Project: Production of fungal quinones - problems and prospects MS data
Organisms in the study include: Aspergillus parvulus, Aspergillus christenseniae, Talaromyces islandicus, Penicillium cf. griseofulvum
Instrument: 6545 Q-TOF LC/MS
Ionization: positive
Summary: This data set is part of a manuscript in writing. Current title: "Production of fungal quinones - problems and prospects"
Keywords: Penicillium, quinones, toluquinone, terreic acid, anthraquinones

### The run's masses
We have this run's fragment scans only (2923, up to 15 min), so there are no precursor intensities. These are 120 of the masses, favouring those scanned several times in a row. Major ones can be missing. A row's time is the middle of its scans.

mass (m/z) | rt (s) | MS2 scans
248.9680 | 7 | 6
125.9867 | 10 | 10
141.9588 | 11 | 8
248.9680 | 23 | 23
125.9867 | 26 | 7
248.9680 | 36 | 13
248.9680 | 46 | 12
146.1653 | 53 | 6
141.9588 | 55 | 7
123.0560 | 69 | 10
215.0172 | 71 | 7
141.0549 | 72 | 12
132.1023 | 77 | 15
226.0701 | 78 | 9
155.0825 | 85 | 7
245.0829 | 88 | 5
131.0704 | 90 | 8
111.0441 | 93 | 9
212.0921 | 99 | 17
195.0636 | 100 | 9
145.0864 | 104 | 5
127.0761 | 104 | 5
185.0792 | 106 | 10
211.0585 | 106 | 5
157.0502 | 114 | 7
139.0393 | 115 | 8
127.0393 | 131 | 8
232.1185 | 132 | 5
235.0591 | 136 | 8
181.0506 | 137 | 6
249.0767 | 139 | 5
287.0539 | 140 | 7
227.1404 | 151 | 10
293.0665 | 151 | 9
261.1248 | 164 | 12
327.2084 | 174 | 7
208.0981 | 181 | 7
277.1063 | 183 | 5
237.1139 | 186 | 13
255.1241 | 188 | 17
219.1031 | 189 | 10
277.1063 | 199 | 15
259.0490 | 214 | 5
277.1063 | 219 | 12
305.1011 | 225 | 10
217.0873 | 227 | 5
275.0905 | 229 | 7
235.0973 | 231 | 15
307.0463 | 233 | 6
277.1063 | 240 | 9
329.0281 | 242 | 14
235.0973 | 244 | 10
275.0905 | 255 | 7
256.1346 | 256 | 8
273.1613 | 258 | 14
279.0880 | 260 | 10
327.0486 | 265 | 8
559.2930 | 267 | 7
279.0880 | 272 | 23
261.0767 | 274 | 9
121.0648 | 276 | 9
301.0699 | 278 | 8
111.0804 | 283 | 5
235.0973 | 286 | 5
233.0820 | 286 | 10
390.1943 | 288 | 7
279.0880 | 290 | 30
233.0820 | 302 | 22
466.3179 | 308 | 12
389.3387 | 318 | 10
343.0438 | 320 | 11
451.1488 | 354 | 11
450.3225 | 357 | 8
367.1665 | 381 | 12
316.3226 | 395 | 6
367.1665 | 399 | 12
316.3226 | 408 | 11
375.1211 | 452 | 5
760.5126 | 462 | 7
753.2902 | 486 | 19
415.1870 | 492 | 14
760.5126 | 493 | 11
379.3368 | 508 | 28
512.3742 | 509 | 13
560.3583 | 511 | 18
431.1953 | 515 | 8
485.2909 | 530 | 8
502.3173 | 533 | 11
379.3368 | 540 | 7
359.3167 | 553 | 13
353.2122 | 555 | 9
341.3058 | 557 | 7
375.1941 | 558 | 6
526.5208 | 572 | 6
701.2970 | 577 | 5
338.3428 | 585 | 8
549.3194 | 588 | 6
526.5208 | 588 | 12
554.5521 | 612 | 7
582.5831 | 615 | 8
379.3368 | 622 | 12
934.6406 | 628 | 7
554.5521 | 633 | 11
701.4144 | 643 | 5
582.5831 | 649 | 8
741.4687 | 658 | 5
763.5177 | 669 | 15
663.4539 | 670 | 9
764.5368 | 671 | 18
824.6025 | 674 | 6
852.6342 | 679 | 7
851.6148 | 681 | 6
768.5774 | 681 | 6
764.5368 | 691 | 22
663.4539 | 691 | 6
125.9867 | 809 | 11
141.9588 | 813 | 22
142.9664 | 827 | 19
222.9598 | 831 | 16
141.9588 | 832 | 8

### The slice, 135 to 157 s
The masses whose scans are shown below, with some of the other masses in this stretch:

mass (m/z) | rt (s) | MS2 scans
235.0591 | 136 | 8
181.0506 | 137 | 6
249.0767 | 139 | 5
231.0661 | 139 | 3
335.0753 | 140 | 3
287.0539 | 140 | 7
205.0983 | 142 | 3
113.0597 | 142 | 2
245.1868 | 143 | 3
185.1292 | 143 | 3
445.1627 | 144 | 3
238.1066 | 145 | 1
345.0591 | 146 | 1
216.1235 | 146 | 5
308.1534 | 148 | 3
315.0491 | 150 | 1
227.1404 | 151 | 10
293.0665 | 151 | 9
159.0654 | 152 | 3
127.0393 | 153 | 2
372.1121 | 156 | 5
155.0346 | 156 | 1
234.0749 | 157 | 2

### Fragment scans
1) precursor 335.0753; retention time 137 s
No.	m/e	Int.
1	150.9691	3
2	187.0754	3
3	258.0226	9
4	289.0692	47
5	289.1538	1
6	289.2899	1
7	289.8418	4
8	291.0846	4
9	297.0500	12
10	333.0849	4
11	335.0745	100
Best ion formula, uncertain: C14H16NaO8+. Another ion of the same compound would help confirm this.

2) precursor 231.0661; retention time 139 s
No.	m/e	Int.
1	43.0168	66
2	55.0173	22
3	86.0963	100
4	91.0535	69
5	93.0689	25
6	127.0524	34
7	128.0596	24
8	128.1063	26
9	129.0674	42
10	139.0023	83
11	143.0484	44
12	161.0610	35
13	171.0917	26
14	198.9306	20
Fragments with one fitting formula: 93.0689 C7H9+, 91.0535 C7H7+, 55.0173 C3H3O+, 43.0168 C2H3O+. No confident formula. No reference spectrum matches.

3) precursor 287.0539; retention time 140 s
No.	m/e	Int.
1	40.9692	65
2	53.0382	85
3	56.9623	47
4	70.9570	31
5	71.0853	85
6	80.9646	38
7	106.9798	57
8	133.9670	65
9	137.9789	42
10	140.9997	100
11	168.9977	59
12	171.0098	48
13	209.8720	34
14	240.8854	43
Fragments with one fitting formula: 71.0853 C5H11+, 53.0382 C4H5+. Ranked ion formulas (unconfirmed): C9H20O4PS2+ 0.20. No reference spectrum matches.

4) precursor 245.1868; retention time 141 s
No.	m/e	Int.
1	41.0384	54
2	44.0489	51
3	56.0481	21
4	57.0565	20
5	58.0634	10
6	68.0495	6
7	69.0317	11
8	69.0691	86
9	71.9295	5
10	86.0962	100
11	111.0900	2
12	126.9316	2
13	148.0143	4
Ion C12H25N2O3+, likely [M+H]+ of C12H24N2O3; structure open. Estimated probability 0.99.
Peaks:
- 86.0962 = C5H12N+ loss of C7H13NO3
- 69.0691 = C5H9+ loss of C7H16N2O3
- 68.0495 = C4H6N+ loss of C8H19NO3
- 44.0489 = C2H6N+
- 41.0384 = C3H5+

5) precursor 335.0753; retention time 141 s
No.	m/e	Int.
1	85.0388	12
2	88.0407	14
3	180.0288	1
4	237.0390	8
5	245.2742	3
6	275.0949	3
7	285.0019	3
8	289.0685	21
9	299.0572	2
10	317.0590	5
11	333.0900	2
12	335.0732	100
Precursor loses CH2O2 to 289.0685. Fragments with one fitting formula: 85.0388 C3H5N2O+. No confident formula. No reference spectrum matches.

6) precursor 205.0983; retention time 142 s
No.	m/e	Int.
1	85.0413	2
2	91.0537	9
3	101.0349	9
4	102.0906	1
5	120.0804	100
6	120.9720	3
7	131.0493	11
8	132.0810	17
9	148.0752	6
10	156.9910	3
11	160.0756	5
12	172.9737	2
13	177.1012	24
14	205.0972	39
Ion formula C11H13N2O2+; adduct and structure open. Estimated probability 1.00. Class: Carboxylic acids and derivatives.
Peaks:
- 205.0972 = precursor
- 177.1012 = C10H13N2O+ loss of CO
- 160.0756 = C10H10NO+ loss of CH3NO
- 148.0752 = C9H10NO+ loss of C2H3NO
- 132.0810 = C9H10N+ loss of C2H3NO2
- 131.0493 = C9H7O+ loss of C2H6N2O
- 120.0804 = C8H10N+ loss of C3H3NO2
- 101.0349 = C3H5N2O2+ loss of C8H8
- 91.0537 = C7H7+ loss of C4H6N2O2

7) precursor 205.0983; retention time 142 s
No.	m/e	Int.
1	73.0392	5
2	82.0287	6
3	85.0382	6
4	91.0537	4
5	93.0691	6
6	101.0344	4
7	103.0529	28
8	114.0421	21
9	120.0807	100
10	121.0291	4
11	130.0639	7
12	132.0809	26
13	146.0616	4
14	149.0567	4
[M+H]+ of C11H12N2O2; a weak lead is O=C1CNC(=O)C(Cc2ccccc2)N1 or something close to it. Estimated probability 0.54.
Peaks:
- 132.0809 = C9H10N+ loss of C2H3NO2
- 130.0639 = C9H8N+ loss of C2H5NO2
- 120.0807 = C8H10N+ loss of C3H3NO2
- 103.0529 = C8H7+ loss of C3H6N2O2
- 101.0344 = C3H5N2O2+ loss of C8H8
- 93.0691 = C7H9+ loss of C4H4N2O2
- 91.0537 = C7H7+ loss of C4H6N2O2
- 82.0287 = C4H4NO+ loss of C7H9NO
- 73.0392 = C2H5N2O+ loss of C9H8O

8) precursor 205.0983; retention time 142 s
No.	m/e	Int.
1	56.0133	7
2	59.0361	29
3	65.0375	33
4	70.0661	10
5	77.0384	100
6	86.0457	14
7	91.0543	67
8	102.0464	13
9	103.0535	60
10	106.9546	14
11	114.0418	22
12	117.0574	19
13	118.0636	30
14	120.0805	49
Ion formula C11H13N2O2+; adduct and structure open. Estimated probability 1.00.
Peaks:
- 120.0805 = C8H10N+ loss of C3H3NO2
- 118.0636 = C8H8N+ loss of C3H5NO2
- 117.0574 = C8H7N+•
- 103.0535 = C8H7+ loss of C3H6N2O2
- 102.0464 = C8H6+•
- 91.0543 = C7H7+ loss of C4H6N2O2
- 77.0384 = C6H5+ loss of C5H8N2O2
- 65.0375 = C5H5+ loss of C6H8N2O2
- 56.0133 = C2H2NO+ loss of C9H11NO

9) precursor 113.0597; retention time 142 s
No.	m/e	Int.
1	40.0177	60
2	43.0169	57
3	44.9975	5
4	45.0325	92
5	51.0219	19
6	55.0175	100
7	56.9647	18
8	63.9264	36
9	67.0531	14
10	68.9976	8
Ion C6H9O2+, likely [M+H]+ of C6H8O2; structure open. Estimated probability 0.95.
Peaks:
- 68.9976 = C3HO2+ loss of C3H8
- 67.0531 = C5H7+ loss of CH2O2
- 55.0175 = C3H3O+ loss of C3H6O
- 51.0219 = C4H3+ loss of C2H6O2
- 45.0325 = C2H5O+ loss of C4H4O
- 44.9975 = CHO2+ loss of C5H8
- 43.0169 = C2H3O+ loss of C4H6O

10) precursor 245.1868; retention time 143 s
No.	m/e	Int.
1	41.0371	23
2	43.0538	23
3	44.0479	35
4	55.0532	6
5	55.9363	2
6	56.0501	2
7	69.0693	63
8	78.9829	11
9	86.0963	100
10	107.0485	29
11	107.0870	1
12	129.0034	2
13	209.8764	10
Ion C12H25N2O3+, likely [M+H]+ of C12H24N2O3; structure open. Estimated probability 0.96.
Peaks:
- 107.0485 = C7H7O+
- 86.0963 = C5H12N+ loss of C7H13NO3
- 69.0693 = C5H9+ loss of C7H16N2O3
- 55.0532 = C4H7+ loss of C8H18N2O3
- 43.0538 = C3H7+

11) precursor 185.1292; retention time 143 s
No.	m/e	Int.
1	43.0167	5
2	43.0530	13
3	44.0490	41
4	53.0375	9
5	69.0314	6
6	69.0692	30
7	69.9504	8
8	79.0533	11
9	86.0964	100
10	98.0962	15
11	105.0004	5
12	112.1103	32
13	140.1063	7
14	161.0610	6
Ion C9H17N2O2+, likely [M+H]+ of C9H16N2O2; structure open. Estimated probability 0.94.
Peaks:
- 140.1063 = C8H14NO+ loss of CH3NO
- 98.0962 = C6H12N+ loss of C3H5NO2
- 86.0964 = C5H12N+ loss of C4H5NO2
- 79.0533 = C6H7+ loss of C3H10N2O2
- 69.0692 = C5H9+ loss of C4H8N2O2
- 53.0375 = C4H5+ loss of C5H12N2O2
- 44.0490 = C2H6N+ loss of C7H11NO2
- 43.0530 = C3H7+ loss of C6H10N2O2
- 43.0167 = C2H3O+ loss of C7H14N2O
Possible structures for C9H16N2O2 [M+H]+ (probability):
- 0.22 3-methyl-6-(2-methylpropyl)piperazine-2,5-dione, CC(C)CC1NC(=O)C(C)NC1=O
- 0.08 3-[(2S)-Butan-2-yl]-6-methylpiperazine-2,5-dione, CCC(C)C1NC(=O)C(C)NC1=O
- 0.03 3-tert-butyl-6-methylpiperazine-2,5-dione, CC1NC(=O)C(C(C)(C)C)NC1=O
- 0.67 something else

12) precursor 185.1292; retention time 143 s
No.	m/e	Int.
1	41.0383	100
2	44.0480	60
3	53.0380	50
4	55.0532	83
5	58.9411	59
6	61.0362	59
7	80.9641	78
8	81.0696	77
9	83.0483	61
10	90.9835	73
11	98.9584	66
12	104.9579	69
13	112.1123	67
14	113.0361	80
Ion C9H17N2O2+, likely [M+H]+ of C9H16N2O2; structure open. Estimated probability 0.90.
Peaks:
- 112.1123 = C7H14N+ loss of C2H3NO2
- 83.0483 = C5H7O+ loss of C4H10N2O
- 81.0696 = C6H9+ loss of C3H8N2O2
- 55.0532 = C4H7+ loss of C5H10N2O2
- 53.0380 = C4H5+ loss of C5H12N2O2
- 41.0383 = C3H5+ loss of C6H12N2O2
Possible structures for C9H16N2O2 [M+H]+ (probability):
- 0.32 Apronal, C=CCC(C(=O)NC(N)=O)C(C)C
- 0.68 something else

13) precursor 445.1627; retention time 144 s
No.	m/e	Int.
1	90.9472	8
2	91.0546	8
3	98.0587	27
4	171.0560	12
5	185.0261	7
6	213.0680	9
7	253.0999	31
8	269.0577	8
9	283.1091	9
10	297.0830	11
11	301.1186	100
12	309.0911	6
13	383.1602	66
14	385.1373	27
Likely metal adduct ion. Estimated probability 0.72.

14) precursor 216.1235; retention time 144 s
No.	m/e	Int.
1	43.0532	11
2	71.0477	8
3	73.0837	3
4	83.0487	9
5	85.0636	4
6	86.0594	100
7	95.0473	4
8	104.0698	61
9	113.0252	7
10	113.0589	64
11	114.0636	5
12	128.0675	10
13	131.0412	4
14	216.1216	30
Ion C10H18NO4+, likely [M+H]+ of C10H17NO4; structure open. Estimated probability 0.91.
Peaks:
- 216.1216 = precursor
- 113.0589 = C6H9O2+ loss of C4H9NO2
- 104.0698 = C4H10NO2+ loss of C6H8O2
- 86.0594 = C4H8NO+ loss of C6H10O3
- 85.0636 = C5H9O+ loss of C5H9NO3
- 83.0487 = C5H7O+ loss of C5H11NO3
- 43.0532 = C3H7+ loss of C7H11NO4
Possible structures for C10H17NO4 [M+H]+ (probability):
- 0.22 Fuscoatramide, CC(=CC(=O)NCCCC(=O)O)CCO
- 0.05 CC(=O)CCCC(=O)NCCCC(=O)O (in silico)
- 0.73 something else

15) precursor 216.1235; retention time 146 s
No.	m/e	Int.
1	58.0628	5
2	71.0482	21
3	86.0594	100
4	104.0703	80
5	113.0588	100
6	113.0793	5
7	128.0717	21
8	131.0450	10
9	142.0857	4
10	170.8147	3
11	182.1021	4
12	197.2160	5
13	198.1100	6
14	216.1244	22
Ion C10H18NO4+, likely [M+H]+ of C10H17NO4; structure open. Estimated probability 0.92. Class: Carboxylic acids and derivatives.
Peaks:
- 216.1244 = precursor
- 113.0588 = C6H9O2+ loss of C4H9NO2
- 104.0703 = C4H10NO2+ loss of C6H8O2
- 86.0594 = C4H8NO+ loss of C6H10O3
- 71.0482 = C4H7O+ loss of C6H11NO3
Possible structures for C10H17NO4 [M+H]+ (probability):
- 0.22 Fuscoatramide, CC(=CC(=O)NCCCC(=O)O)CCO
- 0.05 CC(=O)CCCC(=O)NCCCC(=O)O (in silico)
- 0.73 something else

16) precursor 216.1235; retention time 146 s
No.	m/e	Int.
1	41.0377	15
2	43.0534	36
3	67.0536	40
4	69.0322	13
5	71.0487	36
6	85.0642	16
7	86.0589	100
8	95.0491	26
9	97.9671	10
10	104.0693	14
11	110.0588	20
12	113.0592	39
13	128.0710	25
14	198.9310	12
Ion formula C10H18NO4+; adduct and structure open. Estimated probability 1.00.
Peaks:
- 128.0710 = C6H10NO2+ loss of C4H8O2
- 113.0592 = C6H9O2+ loss of C4H9NO2
- 110.0588 = C6H8NO+ loss of C4H10O3
- 104.0693 = C4H10NO2+ loss of C6H8O2
- 95.0491 = C6H7O+ loss of C4H11NO3
- 86.0589 = C4H8NO+ loss of C6H10O3
- 85.0642 = C5H9O+ loss of C5H9NO3
- 71.0487 = C4H7O+ loss of C6H11NO3
- 67.0536 = C5H7+ loss of C5H11NO4
- 43.0534 = C3H7+ loss of C7H11NO4
- 41.0377 = C3H5+ loss of C7H13NO4

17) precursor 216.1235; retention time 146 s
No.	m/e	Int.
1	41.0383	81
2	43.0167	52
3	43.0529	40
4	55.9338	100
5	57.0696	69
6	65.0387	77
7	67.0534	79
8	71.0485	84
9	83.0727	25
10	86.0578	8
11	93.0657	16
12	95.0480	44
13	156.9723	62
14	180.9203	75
Ion C10H18NO4+, likely [M+H]+ of C10H17NO4; structure open. Estimated probability 0.90.
Peaks:
- 95.0480 = C6H7O+ loss of C4H11NO3
- 71.0485 = C4H7O+ loss of C6H11NO3
- 67.0534 = C5H7+ loss of C5H11NO4
- 65.0387 = C5H5+ loss of C5H13NO4
- 57.0696 = C4H9+ loss of C6H9NO4
- 43.0167 = C2H3O+ loss of C8H15NO3
- 41.0383 = C3H5+ loss of C7H13NO4

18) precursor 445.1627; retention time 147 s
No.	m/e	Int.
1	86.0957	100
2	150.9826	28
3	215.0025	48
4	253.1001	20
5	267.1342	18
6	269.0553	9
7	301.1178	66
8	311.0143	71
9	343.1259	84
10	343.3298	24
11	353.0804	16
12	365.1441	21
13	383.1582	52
Likely metal adduct ion. A better scan would help confirm this. Estimated probability 0.70.

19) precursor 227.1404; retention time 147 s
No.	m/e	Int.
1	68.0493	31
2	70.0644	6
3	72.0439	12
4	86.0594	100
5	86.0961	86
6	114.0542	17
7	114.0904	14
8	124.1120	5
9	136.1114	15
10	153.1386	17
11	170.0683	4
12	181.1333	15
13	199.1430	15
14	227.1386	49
Neutral formula C11H18N2O3 ([M+H]+); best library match cyclo(L-Leu-L-4-Hyp), SMILES CC(C)CC1NC(=O)C2CC(O)CN2C1=O. No standard was run, so an isomer is possible.
Peaks:
- 227.1386 = precursor
- 199.1430 = C10H19N2O2+ loss of CO
- 181.1333 = C10H17N2O+ loss of CH2O2
- 153.1386 = C9H17N2+ loss of C2H2O3
- 136.1114 = C9H14N+ loss of C2H5NO3
- 124.1120 = C8H14N+ loss of C3H5NO3
- 114.0904 = C6H12NO+ loss of C5H7NO2
- 114.0542 = C5H8NO2+ loss of C6H11NO
- 86.0961 = C5H12N+ loss of C6H7NO3
- 86.0594 = C4H8NO+ loss of C7H11NO2
- 72.0439 = C3H6NO+ loss of C8H13NO2
- 68.0493 = C4H6N+ loss of C7H13NO3

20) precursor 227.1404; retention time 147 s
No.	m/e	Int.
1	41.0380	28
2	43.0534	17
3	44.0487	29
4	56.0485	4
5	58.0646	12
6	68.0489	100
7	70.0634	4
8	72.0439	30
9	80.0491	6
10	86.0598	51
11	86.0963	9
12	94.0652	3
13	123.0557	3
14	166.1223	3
Ion C11H19N2O3+, likely [M+H]+ of C11H18N2O3; structure open. Estimated probability 0.96. Class: Carboxylic acids and derivatives.
Peaks:
- 86.0963 = C5H12N+ loss of C6H7NO3
- 86.0598 = C4H8NO+ loss of C7H11NO2
- 80.0491 = C5H6N+ loss of C6H13NO3
- 72.0439 = C3H6NO+ loss of C8H13NO2
- 68.0489 = C4H6N+ loss of C7H13NO3
- 58.0646 = C3H8N+ loss of C8H11NO3
- 44.0487 = C2H6N+ loss of C9H13NO3
- 43.0534 = C3H7+ loss of C8H12N2O3
- 41.0380 = C3H5+ loss of C8H14N2O3
Possible structures for C11H18N2O3 [M+H]+ (probability):
- 0.37 cyclo(L-Leu-L-4-Hyp), CC(C)CC1NC(=O)C2CC(O)CN2C1=O
- 0.06 CC(C)CC1NC(=O)C2C(O)CCN2C1=O
- 0.06 CC(C)CC1N=C(O)C2CCC(O)N2C1=O
- 0.51 something else

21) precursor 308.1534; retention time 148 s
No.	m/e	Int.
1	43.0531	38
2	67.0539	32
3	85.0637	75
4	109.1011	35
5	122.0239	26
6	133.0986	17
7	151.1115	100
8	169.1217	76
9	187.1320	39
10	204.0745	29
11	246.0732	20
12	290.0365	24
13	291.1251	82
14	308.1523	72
Ion formula C13H26NO5S+; adduct and structure open. Estimated probability 1.00. Class: Carboxylic acids and derivatives.
Peaks:
- 308.1523 = precursor
- 291.1251 = C13H23O5S+ loss of NH3
- 187.1320 = C10H19O3+ loss of C3H7NO2S
- 169.1217 = C10H17O2+ loss of C3H9NO3S
- 151.1115 = C10H15O+
- 122.0239 = C6H4NO2+
- 109.1011 = C8H13+ loss of C5H13NO5S
- 85.0637 = C5H9O+
- 67.0539 = C5H7+
- 43.0531 = C3H7+

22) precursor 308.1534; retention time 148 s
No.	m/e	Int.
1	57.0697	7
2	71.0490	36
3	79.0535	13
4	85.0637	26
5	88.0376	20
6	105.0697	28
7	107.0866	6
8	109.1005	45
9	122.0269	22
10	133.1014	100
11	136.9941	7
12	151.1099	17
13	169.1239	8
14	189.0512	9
Ion C13H26NO5S+, likely [M+H]+ of C13H25NO5S; structure open. A better scan would help confirm this. Estimated probability 0.90.
Peaks:
- 133.1014 = C10H13+
- 122.0269 = C3H8NO2S+ loss of C10H18O3
- 109.1005 = C8H13+ loss of C5H13NO5S
- 105.0697 = C8H9+
- 85.0637 = C5H9O+
- 79.0535 = C6H7+
- 71.0490 = C4H7O+
- 57.0697 = C4H9+

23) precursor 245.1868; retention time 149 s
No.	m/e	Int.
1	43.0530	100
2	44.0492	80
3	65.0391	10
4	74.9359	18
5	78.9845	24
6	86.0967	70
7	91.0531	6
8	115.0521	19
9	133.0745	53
[M+H]+ of C12H24N2O3; a weak lead is Leucylleucine, CC(C)CC(N)C(=O)NC(CC(C)C)C(=O)O or something close to it. Estimated probability 0.66. Class: Carboxylic acids and derivatives.
Peaks:
- 133.0745 = C8H9N2+
- 91.0531 = C7H7+
- 86.0967 = C5H12N+ loss of C7H13NO3
- 65.0391 = C5H5+
- 44.0492 = C2H6N+

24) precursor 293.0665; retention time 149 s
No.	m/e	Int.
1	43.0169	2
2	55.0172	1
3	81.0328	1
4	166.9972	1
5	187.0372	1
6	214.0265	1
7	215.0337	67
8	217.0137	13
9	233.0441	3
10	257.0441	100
Ion C14H13O7+, likely [M+H]+ of C14H12O7; structure open. Estimated probability 0.97.
Peaks:
- 257.0441 = C14H9O5+ loss of 2 H2O
- 215.0337 = C12H7O4+ loss of C2H6O3
Possible structures for C14H12O7 [M+H]+ (probability):
- 0.16 CC(=O)CC(O)c1coc2cc(O)cc(C(=O)O)c2c1=O
- 0.84 something else

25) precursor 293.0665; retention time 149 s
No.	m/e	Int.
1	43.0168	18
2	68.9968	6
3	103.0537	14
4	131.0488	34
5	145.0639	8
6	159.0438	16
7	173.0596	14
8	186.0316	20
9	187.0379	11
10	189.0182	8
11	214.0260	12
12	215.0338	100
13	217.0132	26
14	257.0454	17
Ion C14H13O7+, likely [M+H]+ of C14H12O7; structure open. Estimated probability 0.95.
Peaks:
- 215.0338 = C12H7O4+ loss of C2H6O3
- 187.0379 = C11H7O3+ loss of C3H6O4
- 186.0316 = C11H6O3+•
- 173.0596 = C11H9O2+ loss of C3H4O5
- 159.0438 = C10H7O2+ loss of C4H6O5
- 145.0639 = C10H9O+ loss of C4H4O6
- 131.0488 = C9H7O+ loss of C5H6O6
- 103.0537 = C8H7+ loss of C6H6O7
- 68.9968 = C3HO2+
- 43.0168 = C2H3O+
Possible structures for C14H12O7 [M+H]+ (probability):
- 0.23 CC(=O)CC(O)c1coc2cc(O)cc(C(=O)O)c2c1=O
- 0.03 3,4,5-triacetylphthalic acid, CC(=O)c1cc(C(=O)O)c(C(=O)O)c(C(C)=O)c1C(C)=O
- 0.74 something else

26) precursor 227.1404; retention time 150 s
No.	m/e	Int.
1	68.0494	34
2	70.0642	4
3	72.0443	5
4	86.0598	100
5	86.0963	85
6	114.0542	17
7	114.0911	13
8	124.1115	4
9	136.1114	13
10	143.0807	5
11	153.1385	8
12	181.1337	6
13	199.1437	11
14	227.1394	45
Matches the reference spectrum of cyclo(L-Leu-L-4-Hyp). Formula C11H18N2O3, ion [M+H]+, structure CC(C)CC1NC(=O)C2CC(O)CN2C1=O. Stereochemistry is not determined.
Peaks:
- 227.1394 = precursor
- 199.1437 = C10H19N2O2+ loss of CO
- 181.1337 = C10H17N2O+ loss of CH2O2
- 153.1385 = C9H17N2+ loss of C2H2O3
- 143.0807 = C6H11N2O2+ loss of C5H8O
- 136.1114 = C9H14N+ loss of C2H5NO3
- 124.1115 = C8H14N+ loss of C3H5NO3
- 114.0911 = C6H12NO+ loss of C5H7NO2
- 114.0542 = C5H8NO2+ loss of C6H11NO
- 86.0963 = C5H12N+ loss of C6H7NO3
- 86.0598 = C4H8NO+ loss of C7H11NO2
- 72.0443 = C3H6NO+ loss of C8H13NO2
- 70.0642 = C4H8N+ loss of C7H11NO3
- 68.0494 = C4H6N+ loss of C7H13NO3

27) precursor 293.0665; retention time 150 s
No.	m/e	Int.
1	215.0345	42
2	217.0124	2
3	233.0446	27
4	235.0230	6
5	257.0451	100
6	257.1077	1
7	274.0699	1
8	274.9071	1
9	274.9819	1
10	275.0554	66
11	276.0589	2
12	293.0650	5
Ion C14H13O7+, likely [M+H]+ of C14H12O7; structure open. Estimated probability 0.99.
Peaks:
- 293.0650 = precursor
- 275.0554 = C14H11O6+ loss of H2O
- 257.0451 = C14H9O5+ loss of 2 H2O
- 235.0230 = C11H7O6+ loss of C3H6O
- 233.0446 = C12H9O5+ loss of C2H4O2
Possible structures for C14H12O7 [M+H]+ (probability):
- 0.17 CC(=O)CC(O)c1coc2cc(O)cc(C(=O)O)c2c1=O
- 0.83 something else

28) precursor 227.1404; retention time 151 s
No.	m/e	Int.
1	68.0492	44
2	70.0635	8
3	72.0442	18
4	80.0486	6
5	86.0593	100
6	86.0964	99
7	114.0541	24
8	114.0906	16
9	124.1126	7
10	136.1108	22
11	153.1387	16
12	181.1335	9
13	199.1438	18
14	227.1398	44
Putatively cyclo(L-Leu-L-4-Hyp) (C11H18N2O3, [M+H]+): CC(C)CC1NC(=O)C2CC(O)CN2C1=O Stereochemistry is not determined.
Peaks:
- 227.1398 = precursor
- 199.1438 = C10H19N2O2+ loss of CO
- 181.1335 = C10H17N2O+ loss of CH2O2
- 153.1387 = C9H17N2+ loss of C2H2O3
- 136.1108 = C9H14N+ loss of C2H5NO3
- 124.1126 = C8H14N+ loss of C3H5NO3
- 114.0906 = C6H12NO+ loss of C5H7NO2
- 114.0541 = C5H8NO2+ loss of C6H11NO
- 86.0964 = C5H12N+ loss of C6H7NO3
- 86.0593 = C4H8NO+ loss of C7H11NO2
- 80.0486 = C5H6N+ loss of C6H13NO3
- 72.0442 = C3H6NO+ loss of C8H13NO2
- 68.0492 = C4H6N+ loss of C7H13NO3

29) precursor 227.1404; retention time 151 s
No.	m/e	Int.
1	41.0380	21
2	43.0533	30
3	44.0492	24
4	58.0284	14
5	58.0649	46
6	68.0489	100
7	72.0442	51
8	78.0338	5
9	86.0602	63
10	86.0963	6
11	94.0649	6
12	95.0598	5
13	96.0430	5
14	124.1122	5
Ion C11H19N2O3+, likely [M+H]+ of C11H18N2O3; structure open. Estimated probability 0.95.
Peaks:
- 124.1122 = C8H14N+ loss of C3H5NO3
- 96.0430 = C5H6NO+ loss of C6H13NO2
- 95.0598 = C5H7N2+ loss of C6H12O3
- 94.0649 = C6H8N+ loss of C5H11NO3
- 86.0963 = C5H12N+ loss of C6H7NO3
- 86.0602 = C4H8NO+ loss of C7H11NO2
- 78.0338 = C5H4N+ loss of C6H15NO3
- 72.0442 = C3H6NO+ loss of C8H13NO2
- 68.0489 = C4H6N+ loss of C7H13NO3
- 58.0649 = C3H8N+ loss of C8H11NO3
- 58.0284 = C2H4NO+ loss of C9H15NO2
- 44.0492 = C2H6N+ loss of C9H13NO3
- 43.0533 = C3H7+ loss of C8H12N2O3
- 41.0380 = C3H5+ loss of C8H14N2O3
Possible structures for C11H18N2O3 [M+H]+ (probability):
- 0.36 cyclo(L-Leu-L-4-Hyp), CC(C)CC1NC(=O)C2CC(O)CN2C1=O
- 0.06 CC(C)CC1NC(=O)C2C(O)CCN2C1=O
- 0.06 CC(C)CC1N=C(O)C2CCC(O)N2C1=O
- 0.52 something else

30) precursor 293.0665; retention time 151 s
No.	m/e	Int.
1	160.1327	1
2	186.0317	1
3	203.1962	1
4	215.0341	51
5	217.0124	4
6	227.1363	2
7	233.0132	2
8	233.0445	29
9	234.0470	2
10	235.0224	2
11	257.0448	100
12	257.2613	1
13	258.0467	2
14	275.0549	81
Ion C14H13O7+, likely [M+H]+ of C14H12O7; structure open. Estimated probability 0.99.
Peaks:
- 275.0549 = C14H11O6+ loss of H2O
- 257.0448 = C14H9O5+ loss of 2 H2O
- 233.0445 = C12H9O5+ loss of C2H4O2
- 215.0341 = C12H7O4+ loss of C2H6O3
Possible structures for C14H12O7 [M+H]+ (probability):
- 0.17 CC(=O)CC(O)c1coc2cc(O)cc(C(=O)O)c2c1=O
- 0.83 something else

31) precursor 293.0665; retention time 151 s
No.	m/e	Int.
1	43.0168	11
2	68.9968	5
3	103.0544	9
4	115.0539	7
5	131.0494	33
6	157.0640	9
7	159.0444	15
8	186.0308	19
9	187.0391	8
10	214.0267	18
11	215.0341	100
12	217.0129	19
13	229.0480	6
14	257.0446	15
Ion C14H13O7+, likely [M+H]+ of C14H12O7; structure open. Estimated probability 0.94.
Peaks:
- 257.0446 = C14H9O5+ loss of 2 H2O
- 229.0480 = C13H9O4+ loss of CH2O2 + H2O
- 215.0341 = C12H7O4+ loss of C2H6O3
- 187.0391 = C11H7O3+ loss of C3H6O4
- 186.0308 = C11H6O3+•
- 159.0444 = C10H7O2+ loss of C4H6O5
- 157.0640 = C11H9O+ loss of C3H4O6
- 131.0494 = C9H7O+ loss of C5H6O6
- 115.0539 = C9H7+ loss of C5H6O7
- 103.0544 = C8H7+ loss of C6H6O7
- 68.9968 = C3HO2+
- 43.0168 = C2H3O+
Possible structures for C14H12O7 [M+H]+ (probability):
- 0.23 CC(=O)CC(O)c1coc2cc(O)cc(C(=O)O)c2c1=O
- 0.03 3,4,5-triacetylphthalic acid, CC(=O)c1cc(C(=O)O)c(C(=O)O)c(C(C)=O)c1C(C)=O
- 0.74 something else

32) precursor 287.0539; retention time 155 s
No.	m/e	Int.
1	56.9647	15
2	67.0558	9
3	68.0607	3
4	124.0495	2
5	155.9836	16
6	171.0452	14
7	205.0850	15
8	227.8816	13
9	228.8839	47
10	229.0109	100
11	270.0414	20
Ion formula C13H12NaO6+; adduct and structure open. Another ion of the same compound would help confirm this.

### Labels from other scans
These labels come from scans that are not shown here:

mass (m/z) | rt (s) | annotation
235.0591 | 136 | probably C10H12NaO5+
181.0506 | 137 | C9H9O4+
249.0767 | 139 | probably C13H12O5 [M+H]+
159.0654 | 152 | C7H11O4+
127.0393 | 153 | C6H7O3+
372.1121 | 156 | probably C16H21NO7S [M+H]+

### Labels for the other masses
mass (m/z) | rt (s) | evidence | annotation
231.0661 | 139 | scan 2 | not assigned
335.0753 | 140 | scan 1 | tentatively C14H16NaO8+
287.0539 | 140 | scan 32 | probably C13H12NaO6+
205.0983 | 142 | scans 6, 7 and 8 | tentatively O=C1CNC(=O)C(Cc2ccccc2)N1 or an isomer, C11H12N2O2 [M+H]+
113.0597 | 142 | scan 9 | probably C6H8O2 [M+H]+
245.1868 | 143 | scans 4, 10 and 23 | tentatively Leucylleucine or an isomer, C12H24N2O3 [M+H]+
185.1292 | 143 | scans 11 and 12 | probably C9H16N2O2 [M+H]+
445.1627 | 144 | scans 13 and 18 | probably a metal adduct ion
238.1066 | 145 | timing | probably [M+Na]+ of the molecule that gives 216.1235 (C10H17NO4)
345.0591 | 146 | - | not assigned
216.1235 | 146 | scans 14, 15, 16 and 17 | probably C10H17NO4 [M+H]+
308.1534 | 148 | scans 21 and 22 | probably C13H25NO5S [M+H]+
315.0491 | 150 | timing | probably [M+Na]+ of the molecule that gives 293.0665 (C14H12O7)
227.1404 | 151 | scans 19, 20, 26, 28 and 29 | putatively cyclo(L-Leu-L-4-Hyp) or an isomer, C11H18N2O3 [M+H]+
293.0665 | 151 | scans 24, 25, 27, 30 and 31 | probably C14H12O7 [M+H]+
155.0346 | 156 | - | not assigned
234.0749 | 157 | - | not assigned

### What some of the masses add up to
- At 146 s, 2 masses probably come from one molecule, C10H17NO4: 216.1235 [M+H]+ and 238.1066 [M+Na]+.
- At 151 s, 2 masses probably come from one molecule, C14H12O7: 293.0665 [M+H]+ and 315.0491 [M+Na]+.